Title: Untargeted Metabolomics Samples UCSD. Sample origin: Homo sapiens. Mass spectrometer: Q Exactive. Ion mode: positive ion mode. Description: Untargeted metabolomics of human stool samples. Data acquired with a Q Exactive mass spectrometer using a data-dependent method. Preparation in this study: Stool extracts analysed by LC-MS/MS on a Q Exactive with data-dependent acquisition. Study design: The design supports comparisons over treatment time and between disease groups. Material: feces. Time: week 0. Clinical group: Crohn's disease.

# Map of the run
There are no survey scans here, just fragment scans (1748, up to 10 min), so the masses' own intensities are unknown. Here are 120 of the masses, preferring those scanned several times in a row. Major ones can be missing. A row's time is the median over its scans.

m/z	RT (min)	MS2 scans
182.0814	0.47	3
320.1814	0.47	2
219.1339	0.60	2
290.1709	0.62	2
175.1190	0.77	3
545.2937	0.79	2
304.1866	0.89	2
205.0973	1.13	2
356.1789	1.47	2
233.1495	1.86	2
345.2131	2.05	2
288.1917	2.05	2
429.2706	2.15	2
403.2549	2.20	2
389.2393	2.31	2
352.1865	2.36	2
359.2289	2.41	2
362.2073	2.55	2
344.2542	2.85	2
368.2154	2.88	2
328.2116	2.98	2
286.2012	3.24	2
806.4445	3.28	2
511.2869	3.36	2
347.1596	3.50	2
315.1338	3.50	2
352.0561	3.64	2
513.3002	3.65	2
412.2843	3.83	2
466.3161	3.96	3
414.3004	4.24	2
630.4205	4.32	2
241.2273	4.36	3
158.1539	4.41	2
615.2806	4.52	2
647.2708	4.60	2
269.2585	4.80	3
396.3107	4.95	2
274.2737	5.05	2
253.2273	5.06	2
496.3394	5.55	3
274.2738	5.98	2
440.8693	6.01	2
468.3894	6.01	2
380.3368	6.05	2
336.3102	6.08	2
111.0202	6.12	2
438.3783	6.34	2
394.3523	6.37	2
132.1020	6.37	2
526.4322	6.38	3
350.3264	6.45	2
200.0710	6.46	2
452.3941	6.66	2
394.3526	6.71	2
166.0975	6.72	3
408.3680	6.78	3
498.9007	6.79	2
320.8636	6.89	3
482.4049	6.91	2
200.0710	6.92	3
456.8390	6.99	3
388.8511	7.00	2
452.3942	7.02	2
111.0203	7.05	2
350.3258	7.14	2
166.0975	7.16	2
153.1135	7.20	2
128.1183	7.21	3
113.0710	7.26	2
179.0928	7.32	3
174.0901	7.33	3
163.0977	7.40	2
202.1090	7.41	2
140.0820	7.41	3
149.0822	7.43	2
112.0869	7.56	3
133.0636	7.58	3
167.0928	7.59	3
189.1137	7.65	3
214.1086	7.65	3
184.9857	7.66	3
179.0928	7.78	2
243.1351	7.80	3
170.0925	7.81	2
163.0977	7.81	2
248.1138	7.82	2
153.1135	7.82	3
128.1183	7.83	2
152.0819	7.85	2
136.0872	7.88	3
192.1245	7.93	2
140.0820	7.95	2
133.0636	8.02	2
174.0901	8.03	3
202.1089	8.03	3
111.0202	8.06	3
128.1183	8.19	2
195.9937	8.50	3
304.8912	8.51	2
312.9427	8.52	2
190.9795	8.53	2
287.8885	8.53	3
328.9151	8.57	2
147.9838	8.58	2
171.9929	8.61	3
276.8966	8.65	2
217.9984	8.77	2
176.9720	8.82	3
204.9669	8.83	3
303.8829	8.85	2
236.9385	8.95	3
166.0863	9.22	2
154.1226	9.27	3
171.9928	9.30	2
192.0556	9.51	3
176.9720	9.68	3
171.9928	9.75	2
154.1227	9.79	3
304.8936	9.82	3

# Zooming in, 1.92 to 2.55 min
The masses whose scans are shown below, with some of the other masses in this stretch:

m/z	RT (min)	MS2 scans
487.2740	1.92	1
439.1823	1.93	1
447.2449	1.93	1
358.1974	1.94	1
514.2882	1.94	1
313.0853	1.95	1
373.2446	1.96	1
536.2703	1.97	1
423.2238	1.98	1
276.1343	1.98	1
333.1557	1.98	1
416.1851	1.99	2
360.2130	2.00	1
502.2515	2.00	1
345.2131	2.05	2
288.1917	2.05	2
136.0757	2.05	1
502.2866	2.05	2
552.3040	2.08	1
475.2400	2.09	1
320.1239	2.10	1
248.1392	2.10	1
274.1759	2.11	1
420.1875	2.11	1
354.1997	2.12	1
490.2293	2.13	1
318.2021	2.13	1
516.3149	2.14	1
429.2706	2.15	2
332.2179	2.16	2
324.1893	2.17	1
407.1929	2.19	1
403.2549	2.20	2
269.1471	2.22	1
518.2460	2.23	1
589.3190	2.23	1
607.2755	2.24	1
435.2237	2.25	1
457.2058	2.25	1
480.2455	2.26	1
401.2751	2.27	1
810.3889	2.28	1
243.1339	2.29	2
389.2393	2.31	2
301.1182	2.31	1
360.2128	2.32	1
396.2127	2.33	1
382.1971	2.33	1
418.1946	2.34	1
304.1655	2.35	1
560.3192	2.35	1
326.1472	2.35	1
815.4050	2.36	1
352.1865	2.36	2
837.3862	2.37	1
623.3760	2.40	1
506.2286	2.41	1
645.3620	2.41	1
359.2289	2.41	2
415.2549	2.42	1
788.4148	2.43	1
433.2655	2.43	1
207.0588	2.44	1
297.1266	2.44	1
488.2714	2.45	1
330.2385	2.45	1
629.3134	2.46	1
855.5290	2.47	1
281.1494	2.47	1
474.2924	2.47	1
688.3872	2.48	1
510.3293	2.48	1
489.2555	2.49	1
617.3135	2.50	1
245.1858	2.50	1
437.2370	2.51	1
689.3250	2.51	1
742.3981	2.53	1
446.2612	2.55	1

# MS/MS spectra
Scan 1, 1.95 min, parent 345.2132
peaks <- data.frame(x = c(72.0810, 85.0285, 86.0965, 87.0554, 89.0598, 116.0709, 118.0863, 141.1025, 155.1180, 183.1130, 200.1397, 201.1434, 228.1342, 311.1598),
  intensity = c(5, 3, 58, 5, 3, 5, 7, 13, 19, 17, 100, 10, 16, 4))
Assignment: Ion C15H29N4O5+, likely [M+H]+ of C15H28N4O5; structure open. Estimated probability 0.96.
Fragment ions:
- 228.1342: C10H18N3O3+
- 200.1397: C9H18N3O2+
- 183.1130: C9H15N2O2+
- 155.1180: C8H15N2O+
- 141.1025: C7H13N2O+
- 118.0863: C5H12NO2+
- 116.0709: C5H10NO2+
- 87.0554: C3H7N2O+
- 86.0965: C5H12N+
- 72.0810: C4H10N+
Candidates for C15H28N4O5 [M+H]+, with the chance of each:
- Asn-Leu-Val, CC(C)CC(NC(=O)C(N)CC(N)=O)C(=O)NC(C(=O)O)C(C)C (15%)
- Asn-Ile-Val, CCC(C)C(NC(=O)C(N)CC(N)=O)C(=O)NC(C(=O)O)C(C)C (11%)
- other (74%)

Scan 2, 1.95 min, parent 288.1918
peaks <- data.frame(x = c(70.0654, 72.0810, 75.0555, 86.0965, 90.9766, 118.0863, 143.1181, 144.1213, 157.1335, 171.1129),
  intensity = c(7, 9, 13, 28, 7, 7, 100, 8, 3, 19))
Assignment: Ion C13H26N3O4+, likely [M+H]+ of C13H25N3O4; structure open. Estimated probability 0.97.
Fragment ions:
- 171.1129: C8H15N2O2+
- 143.1181: C7H15N2O+
- 118.0863: C5H12NO2+
- 86.0965: C5H12N+
- 75.0555: C2H7N2O+
- 72.0810: C4H10N+
- 70.0654: C4H8N+
Candidates for C13H25N3O4 [M+H]+, with the chance of each:
- Gly-Ile-Val, CCC(C)C(NC(=O)CN)C(=O)NC(C(=O)O)C(C)C (23%)
- Gly-Leu-Val, CC(C)CC(NC(=O)CN)C(=O)NC(C(=O)O)C(C)C (7%)
- other (70%)

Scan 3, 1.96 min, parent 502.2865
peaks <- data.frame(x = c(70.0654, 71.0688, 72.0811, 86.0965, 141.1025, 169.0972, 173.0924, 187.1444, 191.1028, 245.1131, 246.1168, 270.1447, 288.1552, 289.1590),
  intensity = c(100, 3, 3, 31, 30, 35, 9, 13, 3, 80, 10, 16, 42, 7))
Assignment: Ion C22H40N5O8+, likely [M+H]+ of C22H39N5O8; structure open. Estimated probability 0.98. Likely class: Polypeptides.
Fragment ions:
- 288.1552: C12H22N3O5+
- 270.1447: C12H20N3O4+
- 245.1131: C10H17N2O5+
- 187.1444: C9H19N2O2+
- 173.0924: C7H13N2O3+
- 169.0972: C8H13N2O2+
- 141.1025: C7H13N2O+
- 86.0965: C5H12N+
- 70.0654: C4H8N+

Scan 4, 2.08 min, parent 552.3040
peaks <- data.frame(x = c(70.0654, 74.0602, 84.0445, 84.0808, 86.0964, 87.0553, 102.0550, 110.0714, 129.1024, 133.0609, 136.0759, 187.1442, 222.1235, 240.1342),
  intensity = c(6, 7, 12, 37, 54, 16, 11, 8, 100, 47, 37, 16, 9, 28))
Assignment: Ion C26H42N5O8+, likely [M+H]+ of C26H41N5O8; structure open. Estimated probability 0.92. Likely class: Polypeptides.
Fragment ions:
- 240.1342: C11H18N3O3+
- 222.1235: C11H16N3O2+
- 187.1442: C9H19N2O2+
- 136.0759: C8H10NO+
- 133.0609: C4H9N2O3+
- 129.1024: C6H13N2O+
- 110.0714: C5H8N3+
- 102.0550: C4H8NO2+
- 87.0553: C3H7N2O+
- 86.0964: C5H12N+
- 84.0808: C5H10N+
- 84.0445: C4H6NO+
- 74.0602: C3H8NO+
- 70.0654: C4H8N+
Candidates for C26H41N5O8 [M+H]+, with the chance of each:
- CCC(C)C(NC(=O)C(Cc1ccc(O)cc1)NC(=O)C(CCCCN)NC(=O)C(N)CCC(=O)O)C(=O)O (in silico) (6%)
- CC(C)CC(NC(=O)C(Cc1ccc(O)cc1)NC(=O)C(CCCCN)NC(=O)C(N)CCC(=O)O)C(=O)O (in silico) (5%)
- other (89%)

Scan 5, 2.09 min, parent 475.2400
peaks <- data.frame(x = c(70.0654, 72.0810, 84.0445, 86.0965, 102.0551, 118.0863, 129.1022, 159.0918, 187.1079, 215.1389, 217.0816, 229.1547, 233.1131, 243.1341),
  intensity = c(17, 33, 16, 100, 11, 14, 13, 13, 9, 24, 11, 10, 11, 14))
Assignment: Ion formula probably C20H35N4O9+. Estimated probability 0.56.
Fragment ions:
- 243.1341: C11H19N2O4+
- 233.1131: C9H17N2O5+
- 229.1547: C11H21N2O3+
- 217.0816: C8H13N2O5+
- 215.1389: C10H19N2O3+
- 187.1079: C8H15N2O3+
- 159.0918: C10H11N2+
- 129.1022: C6H13N2O+
- 118.0863: C5H12NO2+
- 102.0551: C4H8NO2+
- 86.0965: C5H12N+
- 84.0445: C4H6NO+
- 72.0810: C4H10N+
- 70.0654: C4H8N+

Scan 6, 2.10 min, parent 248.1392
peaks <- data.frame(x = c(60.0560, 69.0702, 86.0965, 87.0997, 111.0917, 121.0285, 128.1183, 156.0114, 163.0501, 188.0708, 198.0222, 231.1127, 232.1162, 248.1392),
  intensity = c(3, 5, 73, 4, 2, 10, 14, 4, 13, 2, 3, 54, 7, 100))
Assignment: Ion C13H18N3O2+, likely [M+H]+ of C13H17N3O2; structure open. Estimated probability 0.99.
Fragment ions:
- 248.1392: C13H18N3O2+ precursor
- 231.1127: C13H15N2O2+ (NH3 lost)
- 163.0501: C8H7N2O2+ (C5H11N lost)
- 128.1183: C6H14N3+
- 121.0285: C7H5O2+
- 86.0965: C5H12N+
- 69.0702: C5H9+

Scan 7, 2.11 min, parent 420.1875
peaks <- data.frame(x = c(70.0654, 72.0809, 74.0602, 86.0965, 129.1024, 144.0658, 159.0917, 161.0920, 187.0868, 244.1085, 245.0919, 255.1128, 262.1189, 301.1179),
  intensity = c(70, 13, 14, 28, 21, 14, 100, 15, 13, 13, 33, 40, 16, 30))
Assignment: Ion formula probably C19H26N5O6+. Estimated probability 0.59.
Fragment ions:
- 301.1179: C16H17N2O4+
- 262.1189: C13H16N3O3+
- 255.1128: C15H15N2O2+
- 245.0919: C13H13N2O3+
- 244.1085: C13H14N3O2+
- 187.0868: C11H11N2O+
- 161.0920: C6H13N2O3+
- 159.0917: C10H11N2+
- 144.0658: C6H10NO3+
- 129.1024: C6H13N2O+
- 86.0965: C5H12N+
- 74.0602: C3H8NO+
- 72.0809: C4H10N+
- 70.0654: C4H8N+

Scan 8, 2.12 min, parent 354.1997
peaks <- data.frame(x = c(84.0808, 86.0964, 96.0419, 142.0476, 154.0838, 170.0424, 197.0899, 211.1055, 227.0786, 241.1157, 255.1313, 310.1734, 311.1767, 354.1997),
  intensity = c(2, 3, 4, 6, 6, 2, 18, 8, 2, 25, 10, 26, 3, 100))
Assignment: Ion C15H29N3NaO5+, likely [M+Na]+ of C15H29N3O5; structure open. Estimated probability 0.96.
Fragment ions:
- 354.1997: C15H29N3NaO5+ precursor
- 310.1734: C13H25N3NaO4+ (C2H4O lost)
- 255.1313: C10H20N2NaO4+ (C5H9NO lost)
- 241.1157: C9H18N2NaO4+
- 211.1055: C8H16N2NaO3+
- 197.0899: C7H14N2NaO3+
- 170.0424: C5H9NNaO4+
- 154.0838: C6H13NNaO2+
- 142.0476: C4H9NNaO3+
- 96.0419: C3H7NNaO+
- 86.0964: C5H12N+
- 84.0808: C5H10N+

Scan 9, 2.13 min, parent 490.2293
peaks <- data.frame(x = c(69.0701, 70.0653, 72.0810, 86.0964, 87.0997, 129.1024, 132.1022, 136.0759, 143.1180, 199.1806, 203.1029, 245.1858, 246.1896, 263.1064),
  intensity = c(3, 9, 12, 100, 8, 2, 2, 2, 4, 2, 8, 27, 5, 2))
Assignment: Small ions: 86.0964 C5H12N+, 72.0810 C4H10N+, 70.0653 C4H8N+. Often a marker: 86.0964 (leucine or isoleucine immonium); isomers are possible.

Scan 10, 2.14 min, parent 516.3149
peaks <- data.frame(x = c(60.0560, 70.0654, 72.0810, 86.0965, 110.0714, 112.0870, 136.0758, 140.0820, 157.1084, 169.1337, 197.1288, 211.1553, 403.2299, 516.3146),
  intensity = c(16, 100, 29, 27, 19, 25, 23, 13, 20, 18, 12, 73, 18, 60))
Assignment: Small ions: 169.1337 C9H17N2O+, 157.1084 C6H13N4O+, 140.0820 C6H10N3O+, 136.0758 C8H10NO+, 112.0870 C5H10N3+, 110.0714 C5H8N3+, 86.0965 C5H12N+, 72.0810 C4H10N+, 70.0654 C4H8N+. Often a marker: 136.0758 (tyrosine immonium), 110.0714 (histidine immonium), 86.0965 (leucine or isoleucine immonium); isomers are possible.

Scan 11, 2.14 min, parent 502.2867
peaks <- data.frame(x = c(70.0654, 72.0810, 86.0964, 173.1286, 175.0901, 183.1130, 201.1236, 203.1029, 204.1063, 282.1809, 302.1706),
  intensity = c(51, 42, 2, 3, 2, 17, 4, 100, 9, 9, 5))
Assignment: Ion C22H40N5O8+, likely [M+H]+ of C22H39N5O8; structure open. Estimated probability 0.96. Likely class: Polypeptides.
Fragment ions:
- 302.1706: C13H24N3O5+
- 282.1809: C14H24N3O3+
- 203.1029: C8H15N2O4+
- 183.1130: C9H15N2O2+
- 72.0810: C4H10N+
- 70.0654: C4H8N+

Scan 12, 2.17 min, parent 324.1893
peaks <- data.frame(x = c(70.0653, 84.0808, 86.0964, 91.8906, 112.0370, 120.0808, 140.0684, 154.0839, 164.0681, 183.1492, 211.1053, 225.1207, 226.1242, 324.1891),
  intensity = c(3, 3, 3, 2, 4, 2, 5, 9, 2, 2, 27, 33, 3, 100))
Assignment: Ion C14H27N3NaO4+, likely [M+Na]+ of C14H27N3O4; structure open. Estimated probability 0.93.
Fragment ions:
- 324.1891: C14H27N3NaO4+ precursor
- 225.1207: C9H18N2NaO3+ (C5H9NO lost)
- 211.1053: C8H16N2NaO3+
- 183.1492: C10H19N2O+
- 164.0681: C7H11NNaO2+
- 154.0839: C6H13NNaO2+
- 140.0684: C5H11NNaO2+
- 120.0808: C8H10N+
- 112.0370: C3H7NNaO2+
- 86.0964: C5H12N+
- 84.0808: C5H10N+
- 70.0653: C4H8N+
Candidates for C14H27N3O4 [M+Na]+, with the chance of each:
- Leu-Ala-Val, CC(C)CC(N)C(=O)NC(C)C(=O)NC(C(=O)O)C(C)C (8%)
- Ile-Ala-Val, CCC(C)C(N)C(=O)NC(C)C(=O)NC(C(=O)O)C(C)C (7%)
- Ala-Leu-Val, CC(C)CC(NC(=O)C(C)N)C(=O)NC(C(=O)O)C(C)C (6%)
- Ala-Ile-Val, CCC(C)C(NC(=O)C(C)N)C(=O)NC(C(=O)O)C(C)C (5%)
- other (74%)

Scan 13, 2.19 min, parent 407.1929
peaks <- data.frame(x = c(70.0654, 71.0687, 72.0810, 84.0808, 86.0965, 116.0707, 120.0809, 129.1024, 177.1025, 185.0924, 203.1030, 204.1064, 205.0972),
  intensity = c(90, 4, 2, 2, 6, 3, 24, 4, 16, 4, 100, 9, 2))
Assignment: Ion C19H27N4O6+, likely [M+H]+ of C19H26N4O6; structure open. Estimated probability 1.00. Likely class: Polypeptides.
Fragment ions:
- 203.1030: C8H15N2O4+
- 177.1025: C10H13N2O+
- 120.0809: C8H10N+
- 86.0965: C5H12N+
- 70.0654: C4H8N+
Candidates for C19H26N4O6 [M+H]+, with the chance of each:
- NCC(=O)NC(Cc1ccccc1)C(=O)N1CCCC1C(=O)NC(CO)C(=O)O (in silico) (22%)
- other (78%)

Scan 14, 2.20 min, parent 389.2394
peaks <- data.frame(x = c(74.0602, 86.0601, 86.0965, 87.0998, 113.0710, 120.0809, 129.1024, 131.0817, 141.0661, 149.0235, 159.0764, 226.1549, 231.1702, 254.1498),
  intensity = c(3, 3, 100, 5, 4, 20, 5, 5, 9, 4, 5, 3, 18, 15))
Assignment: Ion C17H33N4O6+, likely [M+H]+ of C17H32N4O6; structure open. Estimated probability 0.92.
Fragment ions:
- 254.1498: C12H20N3O3+
- 231.1702: C11H23N2O3+
- 159.0764: C6H11N2O3+
- 149.0235: C8H5O3+
- 141.0661: C6H9N2O2+
- 131.0817: C5H11N2O2+
- 129.1024: C6H13N2O+
- 120.0809: C8H10N+
- 86.0965: C5H12N+

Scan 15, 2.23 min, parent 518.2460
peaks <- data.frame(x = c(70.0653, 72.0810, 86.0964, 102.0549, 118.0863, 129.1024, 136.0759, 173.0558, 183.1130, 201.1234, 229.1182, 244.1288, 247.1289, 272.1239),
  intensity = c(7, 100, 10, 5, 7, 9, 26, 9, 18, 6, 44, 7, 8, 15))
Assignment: Ion C21H36N5O10+, likely [M+H]+ of C21H35N5O10; structure open. Estimated probability 0.96.
Fragment ions:
- 272.1239: C11H18N3O5+
- 247.1289: C10H19N2O5+
- 244.1288: C10H18N3O4+
- 229.1182: C10H17N2O4+
- 201.1234: C9H17N2O3+
- 183.1130: C9H15N2O2+
- 173.0558: C6H9N2O4+
- 136.0759: C8H10NO+
- 129.1024: C6H13N2O+
- 118.0863: C5H12NO2+
- 102.0549: C4H8NO2+
- 86.0964: C5H12N+
- 72.0810: C4H10N+
- 70.0653: C4H8N+
Candidates for C21H35N5O10 [M+H]+, with the chance of each:
- CC(C)C(NC(=O)C(CCC(=O)O)NC(=O)C(NC(=O)CNC(=O)C(N)CC(=O)O)C(C)C)C(=O)O (in silico) (15%)
- other (85%)

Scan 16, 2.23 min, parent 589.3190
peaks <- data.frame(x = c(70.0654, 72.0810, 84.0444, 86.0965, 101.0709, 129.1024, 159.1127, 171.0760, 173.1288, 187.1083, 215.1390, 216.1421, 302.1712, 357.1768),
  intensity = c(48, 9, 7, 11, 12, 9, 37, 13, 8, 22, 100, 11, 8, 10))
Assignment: Formula candidates: C25H45N6O10+, score 0.54. Top candidate: [M+H]+ of C25H44N6O10. If C25H45N6O10+: assigned product ions: 302.1712 C13H24N3O5+, 215.1390 C10H19N2O3+, 187.1083 C8H15N2O3+, 173.1288 C8H17N2O2+, 171.0760 C7H11N2O3+, 159.1127 C7H15N2O2+, 129.1024 C6H13N2O+, 101.0709 C4H9N2O+, 86.0965 C5H12N+, 84.0444 C4H6NO+, 72.0810 C4H10N+, 70.0654 C4H8N+.

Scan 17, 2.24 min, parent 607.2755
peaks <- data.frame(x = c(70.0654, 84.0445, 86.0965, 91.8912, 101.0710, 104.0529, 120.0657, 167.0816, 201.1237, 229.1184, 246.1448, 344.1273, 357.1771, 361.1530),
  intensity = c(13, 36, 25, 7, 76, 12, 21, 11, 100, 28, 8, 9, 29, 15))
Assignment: Ion C24H43N6O10S+, likely [M+H]+ of C24H42N6O10S; structure open. Estimated probability 0.99. Likely class: Carboxylic acids and derivatives.
Fragment ions:
- 361.1530: C13H29O9S+
- 357.1771: C15H25N4O6+
- 344.1273: C14H22N3O5S+
- 246.1448: C10H20N3O4+
- 229.1184: C10H17N2O4+
- 201.1237: C9H17N2O3+
- 167.0816: C8H11N2O2+
- 120.0657: C4H10NO3+
- 104.0529: C4H10NS+
- 101.0710: C4H9N2O+
- 86.0965: C5H12N+
- 84.0445: C4H6NO+
- 70.0654: C4H8N+

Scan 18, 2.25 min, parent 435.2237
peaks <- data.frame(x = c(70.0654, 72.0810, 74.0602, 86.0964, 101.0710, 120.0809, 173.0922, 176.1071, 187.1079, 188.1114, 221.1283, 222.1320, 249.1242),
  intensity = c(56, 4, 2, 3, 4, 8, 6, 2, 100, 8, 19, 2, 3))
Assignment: Ion C21H31N4O6+, likely [M+H]+ of C21H30N4O6; structure open. Estimated probability 0.98. Likely class: Polypeptides.
Fragment ions:
- 221.1283: C12H17N2O2+
- 187.1079: C8H15N2O3+
- 173.0922: C7H13N2O3+
- 120.0809: C8H10N+
- 101.0710: C4H9N2O+
- 70.0654: C4H8N+
Candidates for C21H30N4O6 [M+H]+, with the chance of each:
- CC(NC(=O)C1CCCN1C(=O)C(Cc1ccccc1)NC(=O)C(N)C(C)O)C(=O)O (in silico) (11%)
- CC(NC(=O)C1CCCN1C(=O)C(NC(=O)C(N)Cc1ccccc1)C(C)O)C(=O)O (in silico) (5%)
- other (84%)

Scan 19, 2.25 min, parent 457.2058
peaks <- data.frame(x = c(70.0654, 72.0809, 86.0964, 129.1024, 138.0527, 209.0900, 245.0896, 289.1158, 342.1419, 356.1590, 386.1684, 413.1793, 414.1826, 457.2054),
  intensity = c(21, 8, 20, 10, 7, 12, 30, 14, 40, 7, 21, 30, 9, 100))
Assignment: Comes out with scan 18, and together they fit one molecule, C21H30N4O6, as [M+H]+ there and [M+Na]+ here. That would make the ion C21H30N4NaO6+.
Fragment ions:
- 457.2054: C21H30N4NaO6+ precursor
- 413.1793: C19H26N4NaO5+ (C2H4O lost)
- 386.1684: C18H25N3NaO5+ (C3H5NO lost)
- 356.1590: C17H23N3NaO4+
- 342.1419: C16H21N3NaO4+
- 289.1158: C13H18N2NaO4+
- 245.0896: C11H14N2NaO3+
- 209.0900: C8H14N2NaO3+
- 138.0527: C5H9NNaO2+
- 129.1024: C6H13N2O+
- 86.0964: C5H12N+
- 72.0809: C4H10N+
- 70.0654: C4H8N+
Candidates for C21H30N4O6 [M+Na]+, with the chance of each:
- CC(NC(=O)C1CCCN1C(=O)C(Cc1ccccc1)NC(=O)C(N)C(C)O)C(=O)O (in silico) (15%)
- other (85%)

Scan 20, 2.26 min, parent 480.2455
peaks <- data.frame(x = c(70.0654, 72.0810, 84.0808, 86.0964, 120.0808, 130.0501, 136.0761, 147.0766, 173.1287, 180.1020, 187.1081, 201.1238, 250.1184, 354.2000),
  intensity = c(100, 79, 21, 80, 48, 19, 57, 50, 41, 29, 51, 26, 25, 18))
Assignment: Ion formula probably C22H34N5O7+. This ion alone may not settle the call. Estimated probability 0.61.
Fragment ions:
- 250.1184: C12H16N3O3+
- 201.1238: C9H17N2O3+
- 187.1081: C8H15N2O3+
- 180.1020: C10H14NO2+
- 173.1287: C8H17N2O2+
- 147.0766: C5H11N2O3+
- 136.0761: C8H10NO+
- 130.0501: C5H8NO3+
- 120.0808: C8H10N+
- 86.0964: C5H12N+
- 84.0808: C5H10N+
- 72.0810: C4H10N+
- 70.0654: C4H8N+

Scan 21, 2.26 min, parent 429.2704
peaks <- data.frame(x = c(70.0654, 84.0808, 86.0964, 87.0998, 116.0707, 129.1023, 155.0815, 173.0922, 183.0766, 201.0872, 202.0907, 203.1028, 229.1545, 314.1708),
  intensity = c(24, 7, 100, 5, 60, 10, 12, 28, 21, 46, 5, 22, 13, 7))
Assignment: Ion formula probably C20H37N4O6+. The call may need more than this one scan. Estimated probability 0.71.
Fragment ions:
- 314.1708: C14H24N3O5+
- 229.1545: C11H21N2O3+
- 203.1028: C8H15N2O4+
- 201.0872: C8H13N2O4+
- 183.0766: C8H11N2O3+
- 173.0922: C7H13N2O3+
- 155.0815: C7H11N2O2+
- 129.1023: C6H13N2O+
- 116.0707: C5H10NO2+
- 86.0964: C5H12N+
- 84.0808: C5H10N+
- 70.0654: C4H8N+

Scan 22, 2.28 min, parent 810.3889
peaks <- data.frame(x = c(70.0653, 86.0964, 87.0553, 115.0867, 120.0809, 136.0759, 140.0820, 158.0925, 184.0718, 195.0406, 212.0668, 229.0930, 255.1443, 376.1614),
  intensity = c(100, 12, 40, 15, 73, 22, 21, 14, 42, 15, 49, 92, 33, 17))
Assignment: Small ions: 158.0925 C6H12N3O2+, 140.0820 C6H10N3O+, 136.0759 C8H10NO+, 120.0809 C8H10N+, 115.0867 C5H11N2O+, 87.0553 C3H7N2O+, 86.0964 C5H12N+, 70.0653 C4H8N+. Often a marker: 136.0759 (tyrosine immonium), 120.0809 (phenylalanine immonium), 70.0653 (proline immonium); isomers are possible.

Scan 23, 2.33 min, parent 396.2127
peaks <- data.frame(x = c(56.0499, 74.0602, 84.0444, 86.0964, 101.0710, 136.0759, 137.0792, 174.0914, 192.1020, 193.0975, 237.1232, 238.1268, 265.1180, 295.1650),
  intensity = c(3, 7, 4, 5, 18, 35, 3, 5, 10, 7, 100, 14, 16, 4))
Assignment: Tentatively Thr-Tyr-Ile, CCC(C)C(NC(=O)C(Cc1ccc(O)cc1)NC(=O)C(N)C(C)O)C(=O)O or a related isomer (C19H29N3O6, [M+H]+). Estimated probability 0.52.
Fragment ions:
- 295.1650: C15H23N2O4+
- 265.1180: C13H17N2O4+
- 237.1232: C12H17N2O3+
- 193.0975: C10H13N2O2+
- 192.1020: C11H14NO2+
- 174.0914: C11H12NO+
- 136.0759: C8H10NO+
- 101.0710: C4H9N2O+
- 86.0964: C5H12N+
- 74.0602: C3H8NO+

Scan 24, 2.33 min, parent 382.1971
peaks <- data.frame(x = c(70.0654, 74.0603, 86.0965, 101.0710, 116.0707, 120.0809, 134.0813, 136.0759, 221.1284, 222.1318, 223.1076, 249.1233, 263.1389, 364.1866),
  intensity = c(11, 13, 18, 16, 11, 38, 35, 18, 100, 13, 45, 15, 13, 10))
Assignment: Ion C18H28N3O6+, likely [M+H]+ of C18H27N3O6; structure open. Estimated probability 0.99.
Fragment ions:
- 364.1866: C18H26N3O5+ (H2O lost)
- 263.1389: C14H19N2O3+
- 249.1233: C13H17N2O3+
- 223.1076: C11H15N2O3+
- 221.1284: C12H17N2O2+
- 136.0759: C8H10NO+
- 134.0813: C5H12NO3+
- 120.0809: C8H10N+
- 116.0707: C5H10NO2+
- 101.0710: C4H9N2O+
- 86.0965: C5H12N+
- 74.0603: C3H8NO+
- 70.0654: C4H8N+

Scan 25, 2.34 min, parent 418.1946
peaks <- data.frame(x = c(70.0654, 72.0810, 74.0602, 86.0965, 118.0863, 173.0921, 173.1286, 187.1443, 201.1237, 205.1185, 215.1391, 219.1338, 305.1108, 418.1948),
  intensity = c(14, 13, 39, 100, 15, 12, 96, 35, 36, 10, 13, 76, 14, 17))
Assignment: Elutes with scan 23, and the two masses fit one molecule, C19H29N3O6, as [M+H]+ there and [M+Na]+ here. So this ion is probably C19H29N3NaO6+.
Fragment ions:
- 418.1948: C19H29N3NaO6+ precursor
- 305.1108: C13H18N2NaO5+
- 219.1338: C9H19N2O4+
- 215.1391: C10H19N2O3+
- 205.1185: C8H17N2O4+
- 201.1237: C9H17N2O3+
- 187.1443: C9H19N2O2+
- 173.1286: C8H17N2O2+
- 173.0921: C7H13N2O3+
- 118.0863: C5H12NO2+
- 86.0965: C5H12N+
- 74.0602: C3H8NO+
- 72.0810: C4H10N+
- 70.0654: C4H8N+

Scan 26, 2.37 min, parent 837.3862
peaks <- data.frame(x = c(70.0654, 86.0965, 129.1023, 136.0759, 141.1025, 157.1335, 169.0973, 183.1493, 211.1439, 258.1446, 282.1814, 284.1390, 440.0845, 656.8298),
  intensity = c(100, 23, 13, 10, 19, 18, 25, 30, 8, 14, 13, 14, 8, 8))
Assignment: Small ions: 169.0973 C8H13N2O2+, 157.1335 C8H17N2O+, 141.1025 C7H13N2O+, 136.0759 C8H10NO+, 129.1023 C6H13N2O+, 86.0965 C5H12N+, 70.0654 C4H8N+. Often a marker: 86.0965 (leucine or isoleucine immonium), 70.0654 (proline immonium); isomers are possible.

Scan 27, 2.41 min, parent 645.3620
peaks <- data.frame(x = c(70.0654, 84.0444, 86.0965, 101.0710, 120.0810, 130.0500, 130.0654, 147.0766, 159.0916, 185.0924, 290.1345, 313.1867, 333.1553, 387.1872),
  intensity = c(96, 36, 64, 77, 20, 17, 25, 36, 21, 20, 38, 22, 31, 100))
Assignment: Small ions: 159.0916 C10H11N2+, 147.0766 C5H11N2O3+, 130.0654 C9H8N+, 130.0500 C5H8NO3+, 120.0810 C8H10N+, 101.0710 C4H9N2O+, 86.0965 C5H12N+, 84.0444 C4H6NO+, 70.0654 C4H8N+. Often a marker: 159.0916 (tryptophan immonium), 130.0654 (indole methylene), 120.0810 (phenylalanine immonium); isomers are possible.

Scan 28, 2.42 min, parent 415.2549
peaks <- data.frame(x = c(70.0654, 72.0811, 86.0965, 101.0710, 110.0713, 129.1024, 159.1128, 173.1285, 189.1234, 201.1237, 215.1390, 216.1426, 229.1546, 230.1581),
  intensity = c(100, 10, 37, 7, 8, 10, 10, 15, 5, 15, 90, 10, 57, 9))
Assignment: Ion C19H35N4O6+, likely [M+H]+ of C19H34N4O6; structure open. Estimated probability 0.91.
Fragment ions:
- 229.1546: C11H21N2O3+
- 215.1390: C10H19N2O3+
- 201.1237: C9H17N2O3+
- 189.1234: C8H17N2O3+
- 173.1285: C8H17N2O2+
- 159.1128: C7H15N2O2+
- 129.1024: C6H13N2O+
- 110.0713: C5H8N3+
- 101.0710: C4H9N2O+
- 86.0965: C5H12N+
- 72.0811: C4H10N+
- 70.0654: C4H8N+
Candidates for C19H34N4O6 [M+H]+, with the chance of each:
- CCC(C)C(NC(=O)C1CCCN1C(=O)C(NC(=O)C(N)CO)C(C)C)C(=O)O (11%)
- other (89%)

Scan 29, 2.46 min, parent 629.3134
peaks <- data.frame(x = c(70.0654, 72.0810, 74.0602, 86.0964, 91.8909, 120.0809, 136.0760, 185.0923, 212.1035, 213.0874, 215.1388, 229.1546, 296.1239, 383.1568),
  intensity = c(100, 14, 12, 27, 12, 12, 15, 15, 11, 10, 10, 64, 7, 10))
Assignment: Ion formula probably C27H45N6O11+. The call may need more than this one scan. Estimated probability 0.57.
Fragment ions:
- 383.1568: C16H23N4O7+
- 296.1239: C13H18N3O5+
- 229.1546: C11H21N2O3+
- 215.1388: C10H19N2O3+
- 213.0874: C9H13N2O4+
- 212.1035: C9H14N3O3+
- 185.0923: C8H13N2O3+
- 136.0760: C8H10NO+
- 120.0809: C8H10N+
- 86.0964: C5H12N+
- 74.0602: C3H8NO+
- 72.0810: C4H10N+
- 70.0654: C4H8N+
Candidates for C27H44N6O11 [M+H]+, with the chance of each:
- CC(=O)NC(CCCN(O)C(C)=O)C(=O)OCCC(C)=CC(=O)N(O)CCCC1N=C(O)C(CCCN(O)C(C)=O)N=C1O (40%)
- other (60%)

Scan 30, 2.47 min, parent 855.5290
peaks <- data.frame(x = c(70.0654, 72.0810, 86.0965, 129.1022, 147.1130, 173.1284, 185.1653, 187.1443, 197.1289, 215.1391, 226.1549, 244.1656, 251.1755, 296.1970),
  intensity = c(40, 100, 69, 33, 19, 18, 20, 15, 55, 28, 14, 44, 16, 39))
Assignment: Small ions: 173.1284 C8H17N2O2+, 147.1130 C6H15N2O2+, 129.1022 C6H13N2O+, 86.0965 C5H12N+, 72.0810 C4H10N+, 70.0654 C4H8N+. Often a marker: 86.0965 (leucine or isoleucine immonium), 70.0654 (proline immonium); isomers are possible.

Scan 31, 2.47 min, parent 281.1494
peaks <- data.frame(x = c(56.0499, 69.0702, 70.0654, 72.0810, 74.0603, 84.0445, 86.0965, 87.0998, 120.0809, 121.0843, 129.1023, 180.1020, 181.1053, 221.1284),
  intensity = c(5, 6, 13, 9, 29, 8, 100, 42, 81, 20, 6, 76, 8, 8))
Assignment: Ion C14H21N2O4+, likely [M+H]+ of C14H20N2O4; structure open. Estimated probability 0.90. Likely class: Carboxylic acids and derivatives.
Fragment ions:
- 221.1284: C12H17N2O2+ (C2H4O2 lost)
- 180.1020: C10H14NO2+
- 129.1023: C6H13N2O+
- 120.0809: C8H10N+
- 86.0965: C5H12N+
- 84.0445: C4H6NO+
- 74.0603: C3H8NO+
- 72.0810: C4H10N+
- 70.0654: C4H8N+
- 69.0702: C5H9+
- 56.0499: C3H6N+
Candidates for C14H20N2O4 [M+H]+, with the chance of each:
- COC(=O)C(Cc1ccccc1)NC(=O)C(N)C(C)O (in silico) (21%)
- other (79%)

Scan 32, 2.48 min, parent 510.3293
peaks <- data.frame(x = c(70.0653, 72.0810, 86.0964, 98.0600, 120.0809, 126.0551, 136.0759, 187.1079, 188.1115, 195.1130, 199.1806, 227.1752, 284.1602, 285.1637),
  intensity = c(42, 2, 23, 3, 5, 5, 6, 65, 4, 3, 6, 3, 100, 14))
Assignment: Ion C25H44N5O6+, likely [M+H]+ of C25H43N5O6; structure open. Estimated probability 0.97. Likely class: Polypeptides.
Fragment ions:
- 284.1602: C13H22N3O4+
- 199.1806: C11H23N2O+
- 187.1079: C8H15N2O3+
- 136.0759: C8H10NO+
- 126.0551: C6H8NO2+
- 120.0809: C8H10N+
- 86.0964: C5H12N+
- 70.0653: C4H8N+
Candidates for C25H43N5O6 [M+H]+, with the chance of each:
- CCC(C)C(N)C(=O)NC(C(=O)N1CCCC1C(=O)N1CCCC1C(=O)NC(C)C(=O)O)C(C)CC (in silico) (4%)
- CC(C)CC(N)C(=O)NC(CC(C)C)C(=O)N1CCCC1C(=O)N1CCCC1C(=O)NC(C)C(=O)O (in silico) (4%)
- CCC(C)C(NC(=O)C(N)CC(C)C)C(=O)N1CCCC1C(=O)N1CCCC1C(=O)NC(C)C(=O)O (in silico) (4%)
- other (88%)

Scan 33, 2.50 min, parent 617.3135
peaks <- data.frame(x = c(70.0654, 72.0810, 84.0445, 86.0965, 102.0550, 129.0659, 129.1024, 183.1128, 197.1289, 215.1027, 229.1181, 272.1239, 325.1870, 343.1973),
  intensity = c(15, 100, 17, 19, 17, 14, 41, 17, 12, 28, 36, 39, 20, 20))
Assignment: Ion C26H45N6O11+, likely [M+H]+ of C26H44N6O11; structure open. Estimated probability 0.97. Likely class: Polypeptides.
Fragment ions:
- 325.1870: C15H25N4O4+
- 272.1239: C11H18N3O5+
- 229.1181: C10H17N2O4+
- 215.1027: C9H15N2O4+
- 197.1289: C10H17N2O2+
- 183.1128: C9H15N2O2+
- 129.1024: C6H13N2O+
- 129.0659: C5H9N2O2+
- 102.0550: C4H8NO2+
- 86.0965: C5H12N+
- 84.0445: C4H6NO+
- 72.0810: C4H10N+
- 70.0654: C4H8N+

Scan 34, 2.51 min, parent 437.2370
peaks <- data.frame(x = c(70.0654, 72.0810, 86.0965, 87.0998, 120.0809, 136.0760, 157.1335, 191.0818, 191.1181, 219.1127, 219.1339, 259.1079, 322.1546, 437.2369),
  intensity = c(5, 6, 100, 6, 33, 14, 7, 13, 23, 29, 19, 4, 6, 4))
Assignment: Ion C19H34N4NaO6+, likely [M+Na]+ of C19H34N4O6; structure open. Estimated probability 0.92. Likely class: Polypeptides. This ion alone may not settle the call.
Fragment ions:
- 437.2369: C19H34N4NaO6+ precursor
- 219.1339: C9H19N2O4+
- 219.1127: C12H15N2O2+
- 191.1181: C11H15N2O+
- 191.0818: C10H11N2O2+
- 157.1335: C8H17N2O+
- 136.0760: C8H10NO+
- 120.0809: C8H10N+
- 86.0965: C5H12N+
- 72.0810: C4H10N+
- 70.0654: C4H8N+

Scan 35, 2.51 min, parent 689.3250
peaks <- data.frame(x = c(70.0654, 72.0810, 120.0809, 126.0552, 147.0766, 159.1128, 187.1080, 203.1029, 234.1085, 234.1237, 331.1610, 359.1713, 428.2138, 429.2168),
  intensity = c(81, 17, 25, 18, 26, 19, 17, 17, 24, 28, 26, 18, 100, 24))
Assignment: Ion C31H45N8O10+, likely [M+H]+ of C31H44N8O10; structure open. Estimated probability 0.95.
Fragment ions:
- 428.2138: C18H30N5O7+
- 359.1713: C18H23N4O4+
- 234.1237: C12H16N3O2+
- 234.1085: C8H16N3O5+
- 203.1029: C8H15N2O4+
- 187.1080: C8H15N2O3+
- 159.1128: C7H15N2O2+
- 147.0766: C5H11N2O3+
- 126.0552: C6H8NO2+
- 120.0809: C8H10N+
- 72.0810: C4H10N+
- 70.0654: C4H8N+

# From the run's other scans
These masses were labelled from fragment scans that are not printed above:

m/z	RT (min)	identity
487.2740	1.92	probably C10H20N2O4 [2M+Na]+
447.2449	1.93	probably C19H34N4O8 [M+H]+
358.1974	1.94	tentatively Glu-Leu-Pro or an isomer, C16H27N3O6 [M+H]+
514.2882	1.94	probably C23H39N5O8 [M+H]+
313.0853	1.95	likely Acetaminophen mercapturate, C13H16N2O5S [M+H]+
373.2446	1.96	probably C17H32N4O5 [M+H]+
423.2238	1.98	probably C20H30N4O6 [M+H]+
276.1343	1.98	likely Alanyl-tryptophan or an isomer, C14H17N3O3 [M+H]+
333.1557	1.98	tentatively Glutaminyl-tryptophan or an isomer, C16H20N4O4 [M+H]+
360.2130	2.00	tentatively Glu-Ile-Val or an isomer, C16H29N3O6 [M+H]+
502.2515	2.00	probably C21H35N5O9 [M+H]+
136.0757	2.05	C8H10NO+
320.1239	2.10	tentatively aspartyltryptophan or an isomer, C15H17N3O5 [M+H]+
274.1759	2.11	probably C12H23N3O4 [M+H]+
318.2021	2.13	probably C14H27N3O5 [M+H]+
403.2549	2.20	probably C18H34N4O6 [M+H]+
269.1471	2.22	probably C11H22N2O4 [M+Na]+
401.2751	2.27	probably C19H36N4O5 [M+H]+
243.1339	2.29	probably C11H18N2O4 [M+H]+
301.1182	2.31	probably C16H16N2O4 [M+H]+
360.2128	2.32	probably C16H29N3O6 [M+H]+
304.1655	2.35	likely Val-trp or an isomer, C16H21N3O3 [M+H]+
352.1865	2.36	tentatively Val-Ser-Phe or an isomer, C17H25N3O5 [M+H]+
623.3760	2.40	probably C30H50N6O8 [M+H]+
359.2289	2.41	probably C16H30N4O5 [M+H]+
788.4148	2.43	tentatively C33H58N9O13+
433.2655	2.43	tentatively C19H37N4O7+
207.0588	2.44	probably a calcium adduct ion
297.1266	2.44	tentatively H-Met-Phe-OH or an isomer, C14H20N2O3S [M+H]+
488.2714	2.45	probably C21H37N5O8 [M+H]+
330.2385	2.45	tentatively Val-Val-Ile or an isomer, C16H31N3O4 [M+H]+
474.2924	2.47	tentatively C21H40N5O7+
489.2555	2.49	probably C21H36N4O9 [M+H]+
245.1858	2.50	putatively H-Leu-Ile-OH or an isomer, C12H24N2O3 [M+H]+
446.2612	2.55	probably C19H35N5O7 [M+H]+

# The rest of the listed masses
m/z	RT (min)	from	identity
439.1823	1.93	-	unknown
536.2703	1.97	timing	probably [M+Na]+ of the molecule that gives 514.2882 (C23H39N5O8)
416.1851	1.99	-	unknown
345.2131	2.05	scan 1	probably C15H28N4O5 [M+H]+
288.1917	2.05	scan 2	probably C13H25N3O4 [M+H]+
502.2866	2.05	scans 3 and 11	probably C22H39N5O8 [M+H]+
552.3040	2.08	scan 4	probably C26H41N5O8 [M+H]+
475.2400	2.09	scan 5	tentatively C20H35N4O9+
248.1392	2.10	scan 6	probably C13H17N3O2 [M+H]+
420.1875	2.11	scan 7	tentatively C19H26N5O6+
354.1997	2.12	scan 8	probably C15H29N3O5 [M+Na]+
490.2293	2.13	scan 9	unknown
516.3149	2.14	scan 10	unknown
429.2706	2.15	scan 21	tentatively C20H37N4O6+
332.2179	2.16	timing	probably [M+H]+ of the molecule that gives 354.1997 (C15H29N3O5)
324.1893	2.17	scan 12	probably C14H27N3O4 [M+Na]+
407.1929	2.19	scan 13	probably C19H26N4O6 [M+H]+
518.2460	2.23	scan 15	probably C21H35N5O10 [M+H]+
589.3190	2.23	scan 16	unknown
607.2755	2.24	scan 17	probably C24H42N6O10S [M+H]+
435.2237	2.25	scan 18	probably C21H30N4O6 [M+H]+
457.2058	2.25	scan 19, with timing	probably [M+Na]+ of the molecule that gives 435.2237 (C21H30N4O6)
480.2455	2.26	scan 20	tentatively C22H34N5O7+
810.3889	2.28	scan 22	unknown
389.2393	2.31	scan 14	probably C17H32N4O6 [M+H]+
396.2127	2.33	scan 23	tentatively Thr-Tyr-Ile or an isomer, C19H29N3O6 [M+H]+
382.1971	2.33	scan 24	probably C18H27N3O6 [M+H]+
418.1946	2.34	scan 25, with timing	probably [M+Na]+ of the molecule that gives 396.2127 (tentatively Thr-Tyr-Ile or an isomer)
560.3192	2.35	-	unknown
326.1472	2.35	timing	probably [M+Na]+ of the molecule that gives 304.1655 (likely Val-trp or an isomer)
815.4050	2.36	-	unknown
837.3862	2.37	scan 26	unknown
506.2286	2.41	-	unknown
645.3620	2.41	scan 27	unknown
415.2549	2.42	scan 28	probably C19H34N4O6 [M+H]+
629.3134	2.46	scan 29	tentatively C27H45N6O11+
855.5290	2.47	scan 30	unknown
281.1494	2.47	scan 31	probably C14H20N2O4 [M+H]+
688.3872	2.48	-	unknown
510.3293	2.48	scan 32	probably C25H43N5O6 [M+H]+
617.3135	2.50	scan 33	probably C26H44N6O11 [M+H]+
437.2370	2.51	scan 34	probably C19H34N4O6 [M+Na]+
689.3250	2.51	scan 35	probably C31H44N8O10 [M+H]+
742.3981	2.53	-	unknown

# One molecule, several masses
- At 1.94 min, 2 masses probably come from one molecule, C23H39N5O8: 514.2882 [M+H]+ and 536.2703 [M+Na]+.
- At 2.12 min, 2 masses probably come from one molecule, C15H29N3O5: 354.1997 [M+Na]+ and 332.2179 [M+H]+.
- At 2.25 min, 2 masses probably come from one molecule, C21H30N4O6: 435.2237 [M+H]+ and 457.2058 [M+Na]+.
- At 2.33 min, 2 masses probably come from one molecule, tentatively Thr-Tyr-Ile or an isomer (C19H29N3O6): 396.2127 [M+H]+ and 418.1946 [M+Na]+.
- At 2.35 min, 2 masses probably come from one molecule, likely Val-trp or an isomer (C16H21N3O3): 304.1655 [M+H]+ and 326.1472 [M+Na]+.